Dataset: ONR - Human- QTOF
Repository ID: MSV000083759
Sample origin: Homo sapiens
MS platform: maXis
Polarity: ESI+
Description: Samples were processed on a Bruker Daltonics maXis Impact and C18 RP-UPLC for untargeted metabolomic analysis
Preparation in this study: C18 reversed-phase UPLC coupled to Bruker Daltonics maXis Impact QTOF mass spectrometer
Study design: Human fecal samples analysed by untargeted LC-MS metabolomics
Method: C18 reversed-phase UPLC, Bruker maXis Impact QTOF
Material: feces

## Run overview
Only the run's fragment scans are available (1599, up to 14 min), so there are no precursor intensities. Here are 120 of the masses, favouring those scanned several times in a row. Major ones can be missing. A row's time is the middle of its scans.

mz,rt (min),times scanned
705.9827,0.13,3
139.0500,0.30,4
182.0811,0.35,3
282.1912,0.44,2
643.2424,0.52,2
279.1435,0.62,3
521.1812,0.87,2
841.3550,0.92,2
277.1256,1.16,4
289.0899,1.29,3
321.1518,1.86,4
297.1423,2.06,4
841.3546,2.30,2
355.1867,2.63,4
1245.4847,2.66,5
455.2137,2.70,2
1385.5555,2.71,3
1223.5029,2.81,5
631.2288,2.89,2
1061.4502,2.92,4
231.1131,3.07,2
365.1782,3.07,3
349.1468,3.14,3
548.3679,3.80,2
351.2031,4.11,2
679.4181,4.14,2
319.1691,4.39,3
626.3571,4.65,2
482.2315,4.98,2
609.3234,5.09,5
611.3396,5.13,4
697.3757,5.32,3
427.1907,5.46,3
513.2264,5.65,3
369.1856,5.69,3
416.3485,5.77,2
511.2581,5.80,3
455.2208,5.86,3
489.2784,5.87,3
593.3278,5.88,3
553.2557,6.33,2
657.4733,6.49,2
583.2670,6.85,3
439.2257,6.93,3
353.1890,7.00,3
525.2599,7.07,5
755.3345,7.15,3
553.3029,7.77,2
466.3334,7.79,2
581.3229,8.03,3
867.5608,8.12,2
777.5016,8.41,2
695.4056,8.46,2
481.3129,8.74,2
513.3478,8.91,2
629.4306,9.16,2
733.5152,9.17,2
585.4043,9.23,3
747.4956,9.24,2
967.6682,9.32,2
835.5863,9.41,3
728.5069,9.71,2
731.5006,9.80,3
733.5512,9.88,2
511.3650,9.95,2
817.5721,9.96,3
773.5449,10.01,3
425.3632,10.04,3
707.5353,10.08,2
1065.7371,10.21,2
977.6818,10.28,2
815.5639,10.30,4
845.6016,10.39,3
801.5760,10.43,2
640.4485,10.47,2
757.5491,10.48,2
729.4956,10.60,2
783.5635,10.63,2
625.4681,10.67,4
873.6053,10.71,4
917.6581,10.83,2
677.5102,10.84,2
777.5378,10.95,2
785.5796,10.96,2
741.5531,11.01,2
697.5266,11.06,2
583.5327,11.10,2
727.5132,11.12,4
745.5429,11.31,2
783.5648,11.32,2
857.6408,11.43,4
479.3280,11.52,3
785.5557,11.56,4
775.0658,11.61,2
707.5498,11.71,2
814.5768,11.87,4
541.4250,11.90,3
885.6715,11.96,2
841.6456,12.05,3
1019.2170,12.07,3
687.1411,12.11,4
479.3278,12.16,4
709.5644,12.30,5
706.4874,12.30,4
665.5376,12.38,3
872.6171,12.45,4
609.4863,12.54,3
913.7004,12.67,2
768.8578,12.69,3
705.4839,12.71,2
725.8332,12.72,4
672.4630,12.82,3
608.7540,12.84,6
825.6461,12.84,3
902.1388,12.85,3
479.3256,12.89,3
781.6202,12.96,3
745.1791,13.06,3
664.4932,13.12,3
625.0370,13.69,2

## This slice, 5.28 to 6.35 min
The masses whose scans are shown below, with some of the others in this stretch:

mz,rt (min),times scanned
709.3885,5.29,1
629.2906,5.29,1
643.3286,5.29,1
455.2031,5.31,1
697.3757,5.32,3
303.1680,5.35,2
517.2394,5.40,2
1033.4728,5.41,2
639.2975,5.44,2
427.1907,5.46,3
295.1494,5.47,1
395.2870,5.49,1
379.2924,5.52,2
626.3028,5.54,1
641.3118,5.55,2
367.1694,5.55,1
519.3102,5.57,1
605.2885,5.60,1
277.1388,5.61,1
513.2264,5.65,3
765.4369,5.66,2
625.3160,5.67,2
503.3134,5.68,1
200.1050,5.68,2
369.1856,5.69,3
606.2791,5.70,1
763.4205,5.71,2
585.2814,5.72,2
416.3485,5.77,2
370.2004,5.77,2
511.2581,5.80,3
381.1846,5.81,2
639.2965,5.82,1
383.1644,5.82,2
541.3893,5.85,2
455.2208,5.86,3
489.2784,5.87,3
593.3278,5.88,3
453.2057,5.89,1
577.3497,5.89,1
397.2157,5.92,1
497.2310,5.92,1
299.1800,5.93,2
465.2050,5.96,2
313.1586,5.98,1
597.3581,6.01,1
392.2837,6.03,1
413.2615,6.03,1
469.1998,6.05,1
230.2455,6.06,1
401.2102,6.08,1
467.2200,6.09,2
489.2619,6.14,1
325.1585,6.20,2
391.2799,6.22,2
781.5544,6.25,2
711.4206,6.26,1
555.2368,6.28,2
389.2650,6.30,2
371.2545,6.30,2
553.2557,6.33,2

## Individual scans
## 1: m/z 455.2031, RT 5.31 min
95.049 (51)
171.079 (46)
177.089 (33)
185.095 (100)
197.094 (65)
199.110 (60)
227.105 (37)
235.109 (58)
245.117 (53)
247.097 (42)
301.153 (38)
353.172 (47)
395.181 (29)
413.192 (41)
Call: Ion formula C26H31O7+; adduct and structure open.
Fragment ions:
  95.049 = C6H7O+
  171.079 = C12H11O+
  177.089 = C11H13O2+
  185.095 = C13H13O+
  197.094 = C14H13O+
  199.110 = C14H15O+
  227.105 = C15H15O2+
  235.109 = C17H15O+
  245.117 = C15H17O3+
  247.097 = C14H15O4+
  353.172 = C22H25O4+
  395.181 = C24H27O5+ (C2H4O2 lost)
  413.192 = C24H29O6+ (C2H2O lost)

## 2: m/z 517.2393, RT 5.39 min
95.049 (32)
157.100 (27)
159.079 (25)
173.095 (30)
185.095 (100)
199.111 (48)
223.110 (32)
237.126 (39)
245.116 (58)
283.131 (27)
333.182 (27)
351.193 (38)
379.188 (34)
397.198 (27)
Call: Likely formula C28H36O9 ([M+H]+, ion C28H37O9+).
Fragment ions:
  95.049 = C6H7O+
  157.100 = C12H13+
  159.079 = C11H11O+
  173.095 = C12H13O+
  185.095 = C13H13O+
  199.111 = C14H15O+
  223.110 = C16H15O+
  237.126 = C17H17O+
  245.116 = C15H17O3+
  283.131 = C18H19O3+
  333.182 = C23H25O2+
  351.193 = C23H27O3+
  379.188 = C24H27O4+
  397.198 = C24H29O5+

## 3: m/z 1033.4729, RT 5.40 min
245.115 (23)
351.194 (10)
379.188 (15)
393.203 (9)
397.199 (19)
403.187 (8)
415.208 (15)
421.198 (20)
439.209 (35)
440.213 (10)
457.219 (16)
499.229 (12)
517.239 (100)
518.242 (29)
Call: Appears at about the same time as scan 2, and the two masses fit one molecule, C28H36O9, as [M+H]+ there and [2M+H]+ here. So this ion is probably C56H73O18+.
Fragment ions:
  245.115 = C15H17O3+
  351.194 = C23H27O3+
  379.188 = C24H27O4+
  393.203 = C25H29O4+
  403.187 = C26H27O4+

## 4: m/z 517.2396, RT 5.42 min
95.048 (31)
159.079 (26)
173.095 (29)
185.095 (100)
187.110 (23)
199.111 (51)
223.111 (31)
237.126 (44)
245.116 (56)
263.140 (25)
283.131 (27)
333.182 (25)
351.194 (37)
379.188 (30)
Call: Likely formula C28H36O9 ([M+H]+, ion C28H37O9+).
Fragment ions:
  95.048 = C6H7O+
  159.079 = C11H11O+
  173.095 = C12H13O+
  185.095 = C13H13O+
  187.110 = C13H15O+
  199.111 = C14H15O+
  223.111 = C16H15O+
  237.126 = C17H17O+
  245.116 = C15H17O3+
  263.140 = C19H19O+
  283.131 = C18H19O3+
  333.182 = C23H25O2+
  351.194 = C23H27O3+
  379.188 = C24H27O4+

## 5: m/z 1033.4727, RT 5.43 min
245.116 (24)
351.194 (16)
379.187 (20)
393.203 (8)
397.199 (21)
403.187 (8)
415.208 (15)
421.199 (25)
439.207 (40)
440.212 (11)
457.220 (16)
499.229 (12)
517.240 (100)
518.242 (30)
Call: Elutes with scan 2, and the two masses fit one molecule, C28H36O9, as [M+H]+ there and [2M+H]+ here. So this ion is probably C56H73O18+.
Fragment ions:
  245.116 = C15H17O3+
  351.194 = C23H27O3+
  379.187 = C24H27O4+
  393.203 = C25H29O4+
  403.187 = C26H27O4+

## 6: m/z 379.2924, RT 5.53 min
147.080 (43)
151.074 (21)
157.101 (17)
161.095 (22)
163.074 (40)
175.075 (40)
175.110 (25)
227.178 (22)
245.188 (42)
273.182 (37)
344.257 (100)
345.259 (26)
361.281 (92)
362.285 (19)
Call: Likely formula C22H38N2O3 ([M+H]+, ion C22H39N2O3+).
Fragment ions:
  147.080 = C10H11O+
  151.074 = C9H11O2+
  157.101 = C12H13+
  161.095 = C11H13O+
  163.074 = C10H11O2+
  175.075 = C11H11O2+
  175.110 = C12H15O+
  344.257 = C22H34NO2+ (H2O + NH3 lost)
  361.281 = C22H37N2O2+ (H2O lost)

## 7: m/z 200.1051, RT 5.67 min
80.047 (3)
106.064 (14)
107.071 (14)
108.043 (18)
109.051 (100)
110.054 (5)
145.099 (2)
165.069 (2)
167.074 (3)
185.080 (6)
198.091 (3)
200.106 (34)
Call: [M+H]+ of C13H13NO; a weak lead is 3-(4-methylanilino)phenol, Cc1ccc(Nc2cccc(O)c2)cc1 or something close to it. Likely class: Benzene and substituted derivatives.
Fragment ions:
  106.064 = C7H8N+ (C6H6O lost)
  108.043 = C6H6NO+ (C7H8 lost)
  200.106 = C13H14NO+ (precursor)

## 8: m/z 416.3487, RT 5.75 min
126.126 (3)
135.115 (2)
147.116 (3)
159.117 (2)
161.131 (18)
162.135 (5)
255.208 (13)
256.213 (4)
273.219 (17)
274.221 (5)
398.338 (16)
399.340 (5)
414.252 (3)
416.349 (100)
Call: [M+H]+ of C27H45NO2, probably Tomatidine, CC1CCC2(NC1)OC1CC3C4CCC5CC(O)CCC5(C)C4CCC3(C)C1C2C. Likely class: Steroids and steroid derivatives.
Structure candidates for C27H45NO2 [M+H]+, most likely first:
  0.88 Tomatidine, CC1CCC2(NC1)OC1CC3C4CCC5CC(O)CCC5(C)C4CCC3(C)C1C2C
  0.12 something else
Fragment ions:
  126.126 = C8H16N+
  135.115 = C10H15+
  147.116 = C11H15+
  159.117 = C12H15+
  161.131 = C12H17+
  255.208 = C19H27+
  273.219 = C19H29O+
  398.338 = C27H44NO+ (H2O lost)
  416.349 = C27H46NO2+ (precursor)

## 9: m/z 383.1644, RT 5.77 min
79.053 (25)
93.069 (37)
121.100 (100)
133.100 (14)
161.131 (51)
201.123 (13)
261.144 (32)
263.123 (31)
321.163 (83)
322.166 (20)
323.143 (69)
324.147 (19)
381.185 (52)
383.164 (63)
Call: Likely formula C17H28O8 ([M+Na]+, ion C17H28NaO8+). Likely class: Carboxylic acids and derivatives.
Structure candidates for C17H28O8 [M+Na]+, most likely first:
  0.24 4,6,8-triacetyloxynonan-2-yl acetate, CC(=O)OC(C)CC(CC(CC(C)OC(C)=O)OC(C)=O)OC(C)=O
  0.23 [5-acetyloxy-3,3-bis(2-acetyloxyethyl)pentyl] acetate, CC(=O)OCCC(CCOC(C)=O)(CCOC(C)=O)CCOC(C)=O
  0.08 [(2R,3R,4R,5S)-3,4,5-triacetyloxynonan-2-yl] acetate, CCCCC(OC(C)=O)C(OC(C)=O)C(OC(C)=O)C(C)OC(C)=O
  0.45 something else
Fragment ions:
  201.123 = C12H18NaO+
  261.144 = C14H22NaO3+
  263.123 = C13H20NaO4+
  321.163 = C16H26NaO5+ (CH2O3 lost)
  323.143 = C15H24NaO6+ (C2H4O2 lost)
  383.164 = C17H28NaO8+ (precursor)

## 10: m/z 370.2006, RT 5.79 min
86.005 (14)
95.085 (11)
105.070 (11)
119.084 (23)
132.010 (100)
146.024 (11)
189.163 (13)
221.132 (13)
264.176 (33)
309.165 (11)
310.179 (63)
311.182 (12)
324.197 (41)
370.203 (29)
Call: Likely formula C19H31NO4S ([M+H]+, ion C19H32NO4S+). Likely class: Carboxylic acids and derivatives.
Fragment ions:
  86.005 = C3H4NS+
  95.085 = C7H11+
  105.070 = C8H9+
  119.084 = C9H11+
  132.010 = C4H6NO2S+
  189.163 = C14H21+
  221.132 = C17H17+
  324.197 = C18H30NO2S+ (CH2O2 lost)
  370.203 = C19H32NO4S+ (precursor)

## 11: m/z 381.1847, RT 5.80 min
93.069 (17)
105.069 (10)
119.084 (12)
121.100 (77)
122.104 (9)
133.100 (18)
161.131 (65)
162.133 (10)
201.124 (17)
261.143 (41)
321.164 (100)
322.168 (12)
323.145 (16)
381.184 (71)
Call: Likely formula C18H30O7 ([M+Na]+, ion C18H30NaO7+).
Fragment ions:
  201.124 = C12H18NaO+
  261.143 = C14H22NaO3+
  321.164 = C16H26NaO5+ (C2H4O2 lost)
  323.145 = C15H24NaO6+ (C3H6O lost)
  381.184 = C18H30NaO7+ (precursor)

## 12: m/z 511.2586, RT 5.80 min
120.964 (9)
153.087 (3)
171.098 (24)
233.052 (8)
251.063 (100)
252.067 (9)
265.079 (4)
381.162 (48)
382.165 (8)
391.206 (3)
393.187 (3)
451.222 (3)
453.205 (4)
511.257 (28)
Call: Tentative composition C21H45NaO10P+.

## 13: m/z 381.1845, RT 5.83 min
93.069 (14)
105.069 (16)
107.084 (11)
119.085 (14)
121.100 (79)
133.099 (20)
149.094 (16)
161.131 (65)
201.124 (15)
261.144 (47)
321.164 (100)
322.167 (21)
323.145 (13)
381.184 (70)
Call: Likely formula C18H30O7 ([M+Na]+, ion C18H30NaO7+).
Fragment ions:
  93.069 = C7H9+
  149.094 = C8H14NaO+
  201.124 = C12H18NaO+
  261.144 = C14H22NaO3+
  321.164 = C16H26NaO5+ (C2H4O2 lost)
  381.184 = C18H30NaO7+ (precursor)

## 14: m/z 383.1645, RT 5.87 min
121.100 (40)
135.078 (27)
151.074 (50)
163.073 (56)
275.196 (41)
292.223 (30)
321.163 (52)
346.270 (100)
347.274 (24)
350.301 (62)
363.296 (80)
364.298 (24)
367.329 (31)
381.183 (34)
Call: Likely formula C17H28O8 ([M+Na]+, ion C17H28NaO8+). Likely class: Carboxylic acids and derivatives. This scan alone may not settle the call.
Structure candidates for C17H28O8 [M+Na]+, most likely first:
  0.20 4,6,8-triacetyloxynonan-2-yl acetate, CC(=O)OC(C)CC(CC(CC(C)OC(C)=O)OC(C)=O)OC(C)=O
  0.19 [5-acetyloxy-3,3-bis(2-acetyloxyethyl)pentyl] acetate, CC(=O)OCCC(CCOC(C)=O)(CCOC(C)=O)CCOC(C)=O
  0.07 [(2R,3R,4R,5S)-3,4,5-triacetyloxynonan-2-yl] acetate, CCCCC(OC(C)=O)C(OC(C)=O)C(OC(C)=O)C(C)OC(C)=O
  0.54 something else
Fragment ions:
  135.078 = C7H12NaO+
  163.073 = C8H12NaO2+
  321.163 = C16H26NaO5+ (CH2O3 lost)

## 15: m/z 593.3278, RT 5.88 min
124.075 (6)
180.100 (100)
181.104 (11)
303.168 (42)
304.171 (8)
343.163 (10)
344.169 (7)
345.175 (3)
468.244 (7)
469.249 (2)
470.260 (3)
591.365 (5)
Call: Tentative composition C33H45N4O6+. This scan alone may not settle the call.
Structure candidates for C33H44N4O6 [M+H]+, most likely first:
  0.39 Urobilinogen, CCC1=C(C)C(Cc2[nH]c(Cc3[nH]c(CC4NC(=O)C(C)=C4CC)c(C)c3CCC(=O)O)c(CCC(=O)O)c2C)NC1=O
  0.04 CCC1=C(C)C(Cc2[nH]c(Cc3[nH]c(CC4NC(=O)C(CC)=C4C)c(C)c3CCC(=O)O)c(CCC(=O)O)c2C)NC1=O
  0.57 something else
Fragment ions:
  124.075 = C7H10NO+
  468.244 = C26H34N3O5+

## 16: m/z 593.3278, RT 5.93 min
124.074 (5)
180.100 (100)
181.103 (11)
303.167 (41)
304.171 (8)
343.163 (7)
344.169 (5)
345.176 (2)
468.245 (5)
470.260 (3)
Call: Tentative composition C33H45N4O6+. This scan alone may not settle the call.
Structure candidates for C33H44N4O6 [M+H]+, most likely first:
  0.25 Urobilinogen, CCC1=C(C)C(Cc2[nH]c(Cc3[nH]c(CC4NC(=O)C(C)=C4CC)c(C)c3CCC(=O)O)c(CCC(=O)O)c2C)NC1=O
  0.08 CCC1=C(C)C(Cc2[nH]c(Cc3[nH]c(CC4NC(=O)C(CC)=C4C)c(C)c3CCC(=O)O)c(CCC(=O)O)c2C)NC1=O
  0.67 something else
Fragment ions:
  468.245 = C26H34N3O5+

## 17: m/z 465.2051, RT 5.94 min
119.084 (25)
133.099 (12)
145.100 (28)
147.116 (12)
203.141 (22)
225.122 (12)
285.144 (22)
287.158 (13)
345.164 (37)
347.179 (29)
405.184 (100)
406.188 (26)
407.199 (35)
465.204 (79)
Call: Likely formula C22H34O9 ([M+Na]+, ion C22H34NaO9+). This scan alone may not settle the call.
Fragment ions:
  225.122 = C14H18NaO+
  285.144 = C16H22NaO3+
  345.164 = C18H26NaO5+
  347.179 = C18H28NaO5+
  405.184 = C20H30NaO7+ (C2H4O2 lost)
  407.199 = C20H32NaO7+ (C2H2O2 lost)
  465.204 = C22H34NaO9+ (precursor)

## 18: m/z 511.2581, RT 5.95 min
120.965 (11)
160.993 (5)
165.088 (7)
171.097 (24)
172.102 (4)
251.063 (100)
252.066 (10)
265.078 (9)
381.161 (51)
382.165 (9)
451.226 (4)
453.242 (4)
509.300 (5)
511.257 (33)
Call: Tentative composition C21H45NaO10P+.

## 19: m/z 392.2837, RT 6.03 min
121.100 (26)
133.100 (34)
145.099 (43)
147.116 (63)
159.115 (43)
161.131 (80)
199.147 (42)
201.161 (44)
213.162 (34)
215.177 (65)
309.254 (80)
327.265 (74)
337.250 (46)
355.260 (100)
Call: [M+H]+ of C24H38O4; probably 12-Ketolithocholic acid, CC(CCC(=O)O)C1CCC2C3CCC4CC(O)CCC4(C)C3CC(=O)C12C or a near isomer. Likely class: Steroids and steroid derivatives. The selected precursor is its M+1 isotope peak.

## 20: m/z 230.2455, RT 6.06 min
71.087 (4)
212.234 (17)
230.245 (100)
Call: Tentative composition C14H32NO+. This scan alone may not settle the call.

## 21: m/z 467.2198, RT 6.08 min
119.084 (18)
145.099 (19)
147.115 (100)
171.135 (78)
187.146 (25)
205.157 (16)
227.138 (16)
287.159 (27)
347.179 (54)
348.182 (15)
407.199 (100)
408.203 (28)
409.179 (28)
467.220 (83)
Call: Likely formula C22H36O9 ([M+Na]+, ion C22H36NaO9+).
Fragment ions:
  227.138 = C14H20NaO+
  287.159 = C16H24NaO3+
  347.179 = C18H28NaO5+
  407.199 = C20H32NaO7+ (C2H4O2 lost)
  409.179 = C19H30NaO8+ (C3H6O lost)
  467.220 = C22H36NaO9+ (precursor)

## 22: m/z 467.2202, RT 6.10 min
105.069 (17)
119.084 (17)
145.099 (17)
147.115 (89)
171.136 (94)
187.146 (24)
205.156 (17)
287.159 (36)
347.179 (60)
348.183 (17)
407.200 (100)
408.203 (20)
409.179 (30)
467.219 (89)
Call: Likely formula C22H36O9 ([M+Na]+, ion C22H36NaO9+).
Fragment ions:
  171.136 = C10H19O2+
  287.159 = C16H24NaO3+
  347.179 = C18H28NaO5+
  407.200 = C20H32NaO7+ (C2H4O2 lost)
  409.179 = C19H30NaO8+ (C3H6O lost)
  467.219 = C22H36NaO9+ (precursor)

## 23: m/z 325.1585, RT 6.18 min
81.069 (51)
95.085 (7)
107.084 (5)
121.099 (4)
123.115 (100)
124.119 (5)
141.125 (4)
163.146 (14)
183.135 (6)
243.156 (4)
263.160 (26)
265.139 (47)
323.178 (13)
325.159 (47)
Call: Likely formula C15H26O6 ([M+Na]+, ion C15H26NaO6+). Likely class: Carboxylic acids and derivatives.
Structure candidates for C15H26O6 [M+Na]+, most likely first:
  0.05 (3,6-diacetyloxy-2,4-dimethylheptyl) acetate, CC(=O)OCC(C)C(OC(C)=O)C(C)CC(C)OC(C)=O
  0.04 [(3R,4S,6R)-4,6-diacetyloxy-7-methyloctan-3-yl] acetate, CCC(OC(C)=O)C(CC(OC(C)=O)C(C)C)OC(C)=O
  0.03 CCCCCC(OC(C)=O)C(CCOC(C)=O)OC(C)=O (in silico)
  0.88 something else
Fragment ions:
  81.069 = C6H9+
  95.085 = C7H11+
  183.135 = C9H20NaO2+
  243.156 = C11H24NaO4+ (C4H2O2 lost)
  263.160 = C14H24NaO3+ (CH2O3 lost)
  265.139 = C13H22NaO4+ (C2H4O2 lost)
  325.159 = C15H26NaO6+ (precursor)

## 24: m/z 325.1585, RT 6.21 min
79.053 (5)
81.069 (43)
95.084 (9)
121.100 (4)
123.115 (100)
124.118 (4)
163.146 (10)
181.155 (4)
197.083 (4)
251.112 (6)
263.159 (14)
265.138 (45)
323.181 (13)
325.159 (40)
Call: Likely formula C15H26O6 ([M+Na]+, ion C15H26NaO6+). Likely class: Carboxylic acids and derivatives.
Structure candidates for C15H26O6 [M+Na]+, most likely first:
  0.05 (3,6-diacetyloxy-2,4-dimethylheptyl) acetate, CC(=O)OCC(C)C(OC(C)=O)C(C)CC(C)OC(C)=O
  0.04 [(3R,4S,6R)-4,6-diacetyloxy-7-methyloctan-3-yl] acetate, CCC(OC(C)=O)C(CC(OC(C)=O)C(C)C)OC(C)=O
  0.03 CCCCCC(OC(C)=O)C(CCOC(C)=O)OC(C)=O (in silico)
  0.88 something else
Fragment ions:
  181.155 = C10H22NaO+
  263.159 = C14H24NaO3+ (CH2O3 lost)
  265.138 = C13H22NaO4+ (C2H4O2 lost)
  325.159 = C15H26NaO6+ (precursor)

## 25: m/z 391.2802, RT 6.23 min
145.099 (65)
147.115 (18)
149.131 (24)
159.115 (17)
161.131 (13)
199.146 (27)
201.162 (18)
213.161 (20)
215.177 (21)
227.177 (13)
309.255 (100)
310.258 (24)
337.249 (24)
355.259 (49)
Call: Likely formula C24H38O4 ([M+H]+, ion C24H39O4+). Likely class: Steroids and steroid derivatives. This scan alone may not settle the call.
Fragment ions:
  145.099 = C11H13+
  147.115 = C11H15+
  149.131 = C11H17+
  159.115 = C12H15+
  161.131 = C12H17+
  199.146 = C15H19+
  201.162 = C15H21+
  213.161 = C16H21+
  215.177 = C16H23+
  227.177 = C17H23+
  309.255 = C23H33+
  337.249 = C24H33O+ (3 H2O lost)
  355.259 = C24H35O2+ (2 H2O lost)

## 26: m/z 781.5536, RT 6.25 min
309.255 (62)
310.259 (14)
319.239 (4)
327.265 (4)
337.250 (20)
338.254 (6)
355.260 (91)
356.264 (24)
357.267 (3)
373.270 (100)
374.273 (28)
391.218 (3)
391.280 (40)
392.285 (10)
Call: Appears at about the same time as scan 25, and together they fit one molecule, C24H38O4, as [M+H]+ there and [2M+H]+ here. The ion is then C48H77O8+.
Fragment ions:
  309.255 = C23H33+
  337.250 = C24H33O+
  355.260 = C24H35O2+
  373.270 = C24H37O3+
  391.280 = C24H39O4+

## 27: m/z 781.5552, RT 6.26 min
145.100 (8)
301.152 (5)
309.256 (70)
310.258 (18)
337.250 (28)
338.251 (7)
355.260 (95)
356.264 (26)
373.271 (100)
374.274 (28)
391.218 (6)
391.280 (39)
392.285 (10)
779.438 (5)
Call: Elutes with scan 25, and the two masses fit one molecule, C24H38O4, as [M+H]+ there and [2M+H]+ here. The ion is then C48H77O8+.
Fragment ions:
  145.100 = C11H13+
  309.256 = C23H33+
  337.250 = C24H33O+
  355.260 = C24H35O2+
  373.271 = C24H37O3+
  391.280 = C24H39O4+

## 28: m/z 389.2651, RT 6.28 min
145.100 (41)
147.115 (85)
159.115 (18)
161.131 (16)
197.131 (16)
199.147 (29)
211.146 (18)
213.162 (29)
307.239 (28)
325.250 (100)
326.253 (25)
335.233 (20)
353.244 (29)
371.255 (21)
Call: [M+H]+ of C24H36O4; best candidate, uncertain: 3,12-Diketocholanic acid, CC(CCC(=O)O)C1CCC2C3CCC4CC(=O)CCC4(C)C3CC(=O)C12C. Likely class: Steroids and steroid derivatives.
Structure candidates for C24H36O4 [M+H]+, most likely first:
  0.69 3,12-Diketocholanic acid, CC(CCC(=O)O)C1CCC2C3CCC4CC(=O)CCC4(C)C3CC(=O)C12C
  0.03 7,12-Dioxo-5beta-cholan-24-oic acid, CC(CCC(=O)O)C1CCC2C3C(=O)CC4CCCCC4(C)C3CC(=O)C12C
  0.28 something else
Fragment ions:
  145.100 = C11H13+
  147.115 = C11H15+
  159.115 = C12H15+
  161.131 = C12H17+
  197.131 = C15H17+
  199.147 = C15H19+
  211.146 = C16H19+
  213.162 = C16H21+
  307.239 = C23H31+
  325.250 = C23H33O+ (CH2O2 + H2O lost)
  335.233 = C24H31O+ (3 H2O lost)
  353.244 = C24H33O2+ (2 H2O lost)
  371.255 = C24H35O3+ (H2O lost)

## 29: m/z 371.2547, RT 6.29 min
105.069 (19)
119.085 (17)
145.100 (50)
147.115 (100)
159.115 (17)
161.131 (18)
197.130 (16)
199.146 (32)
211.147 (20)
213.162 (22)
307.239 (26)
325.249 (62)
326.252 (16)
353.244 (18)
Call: Appears at about the same time as scan 28, and the two masses fit one molecule, C24H36O4, as [M+H]+ there and [M+H-H2O]+ here. The ion is then C24H35O3+.
Structure candidates for C24H34O3 [M+H]+, most likely first:
  0.10 CC(CCC(=O)O)C1CCC2C3C=CC4C=CCCC4(C)C3CC(=O)C12C (in silico)
  0.04 3-Oxo-5beta-chola-8(14),11-dien-24-oic Acid, CC(CCC(=O)O)C1CCC2=C3CCC4CC(=O)CCC4(C)C3C=CC21C
  0.86 something else
Fragment ions:
  105.069 = C8H9+
  119.085 = C9H11+
  145.100 = C11H13+
  147.115 = C11H15+
  159.115 = C12H15+
  161.131 = C12H17+
  197.130 = C15H17+
  199.146 = C15H19+
  211.147 = C16H19+
  213.162 = C16H21+
  307.239 = C23H31+ (CH2O2 + H2O lost)
  325.249 = C23H33O+ (CH2O2 lost)
  353.244 = C24H33O2+ (H2O lost)

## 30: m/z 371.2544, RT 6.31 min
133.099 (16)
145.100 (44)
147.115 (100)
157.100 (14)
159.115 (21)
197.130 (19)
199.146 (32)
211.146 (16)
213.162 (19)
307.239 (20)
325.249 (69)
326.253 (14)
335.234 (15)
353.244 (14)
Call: Appears at about the same time as scan 28, and together they fit one molecule, C24H36O4, as [M+H]+ there and [M+H-H2O]+ here. The ion is then C24H35O3+.
Structure candidates for C24H34O3 [M+H]+, most likely first:
  0.10 CC(CCC(=O)O)C1CCC2C3C=CC4C=CCCC4(C)C3CC(=O)C12C (in silico)
  0.04 3-Oxo-5beta-chola-8(14),11-dien-24-oic Acid, CC(CCC(=O)O)C1CCC2=C3CCC4CC(=O)CCC4(C)C3C=CC21C
  0.86 something else
Fragment ions:
  133.099 = C10H13+
  145.100 = C11H13+
  147.115 = C11H15+
  157.100 = C12H13+
  159.115 = C12H15+
  199.146 = C15H19+
  211.146 = C16H19+
  213.162 = C16H21+
  307.239 = C23H31+ (CH2O2 + H2O lost)
  325.249 = C23H33O+ (CH2O2 lost)
  335.234 = C24H31O+ (2 H2O lost)
  353.244 = C24H33O2+ (H2O lost)

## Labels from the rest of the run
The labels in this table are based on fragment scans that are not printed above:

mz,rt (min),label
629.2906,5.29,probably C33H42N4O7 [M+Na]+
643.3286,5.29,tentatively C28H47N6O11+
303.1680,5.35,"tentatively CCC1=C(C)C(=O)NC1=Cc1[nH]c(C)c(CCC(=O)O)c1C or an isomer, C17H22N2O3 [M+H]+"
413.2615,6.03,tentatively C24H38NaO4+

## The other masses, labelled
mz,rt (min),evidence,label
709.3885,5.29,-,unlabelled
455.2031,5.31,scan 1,C26H31O7+
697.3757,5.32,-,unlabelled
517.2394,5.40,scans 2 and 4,probably C28H36O9 [M+H]+
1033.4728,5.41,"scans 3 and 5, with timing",probably [2M+H]+ of the molecule that gives 517.2394 (C28H36O9)
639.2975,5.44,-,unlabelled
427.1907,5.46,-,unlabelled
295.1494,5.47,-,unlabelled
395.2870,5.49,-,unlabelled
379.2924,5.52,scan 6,probably C22H38N2O3 [M+H]+
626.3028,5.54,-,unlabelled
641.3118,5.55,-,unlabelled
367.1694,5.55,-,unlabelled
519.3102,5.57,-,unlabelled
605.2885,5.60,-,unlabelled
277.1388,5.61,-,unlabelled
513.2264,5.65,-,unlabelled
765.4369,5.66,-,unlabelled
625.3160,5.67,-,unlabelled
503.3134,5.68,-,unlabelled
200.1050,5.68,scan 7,"tentatively 3-(4-methylanilino)phenol or an isomer, C13H13NO [M+H]+"
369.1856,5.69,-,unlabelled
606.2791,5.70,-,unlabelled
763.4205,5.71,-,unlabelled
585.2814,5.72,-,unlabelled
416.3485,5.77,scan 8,"likely Tomatidine, C27H45NO2 [M+H]+"
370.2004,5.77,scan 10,probably C19H31NO4S [M+H]+
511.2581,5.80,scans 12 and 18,tentatively C21H45NaO10P+
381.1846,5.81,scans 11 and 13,probably C18H30O7 [M+Na]+
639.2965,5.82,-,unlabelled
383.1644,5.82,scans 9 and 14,probably C17H28O8 [M+Na]+
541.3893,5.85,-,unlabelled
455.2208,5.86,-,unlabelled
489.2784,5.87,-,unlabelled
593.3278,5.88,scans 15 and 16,tentatively C33H45N4O6+
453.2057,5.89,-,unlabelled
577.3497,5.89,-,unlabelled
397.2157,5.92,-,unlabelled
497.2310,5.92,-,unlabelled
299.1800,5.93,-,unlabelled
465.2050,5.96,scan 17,probably C22H34O9 [M+Na]+
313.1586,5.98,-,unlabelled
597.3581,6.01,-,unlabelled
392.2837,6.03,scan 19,perhaps an isotope peak of C24H39O4+
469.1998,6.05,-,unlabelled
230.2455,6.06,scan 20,tentatively C14H32NO+
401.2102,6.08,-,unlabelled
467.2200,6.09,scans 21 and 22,probably C22H36O9 [M+Na]+
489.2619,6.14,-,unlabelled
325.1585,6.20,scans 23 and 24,probably C15H26O6 [M+Na]+
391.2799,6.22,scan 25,probably C24H38O4 [M+H]+
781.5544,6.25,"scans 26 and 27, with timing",probably [2M+H]+ of the molecule that gives 391.2799 (C24H38O4)
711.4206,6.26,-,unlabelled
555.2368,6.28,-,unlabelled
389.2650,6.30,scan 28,"tentatively 3,12-Diketocholanic acid, C24H36O4 [M+H]+"
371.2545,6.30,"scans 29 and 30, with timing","probably [M+H-H2O]+ of the molecule that gives 389.2650 (tentatively 3,12-Diketocholanic acid)"
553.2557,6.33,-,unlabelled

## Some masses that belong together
- At 5.40 min, 2 masses probably come from one molecule, C28H36O9: 517.2394 [M+H]+ and 1033.4728 [2M+H]+.
- At 6.22 min, 2 masses probably come from one molecule, C24H38O4: 391.2799 [M+H]+ and 781.5544 [2M+H]+.
- At 6.30 min, 2 masses probably come from one molecule, tentatively 3,12-Diketocholanic acid (C24H36O4): 389.2650 [M+H]+ and 371.2545 [M+H-H2O]+.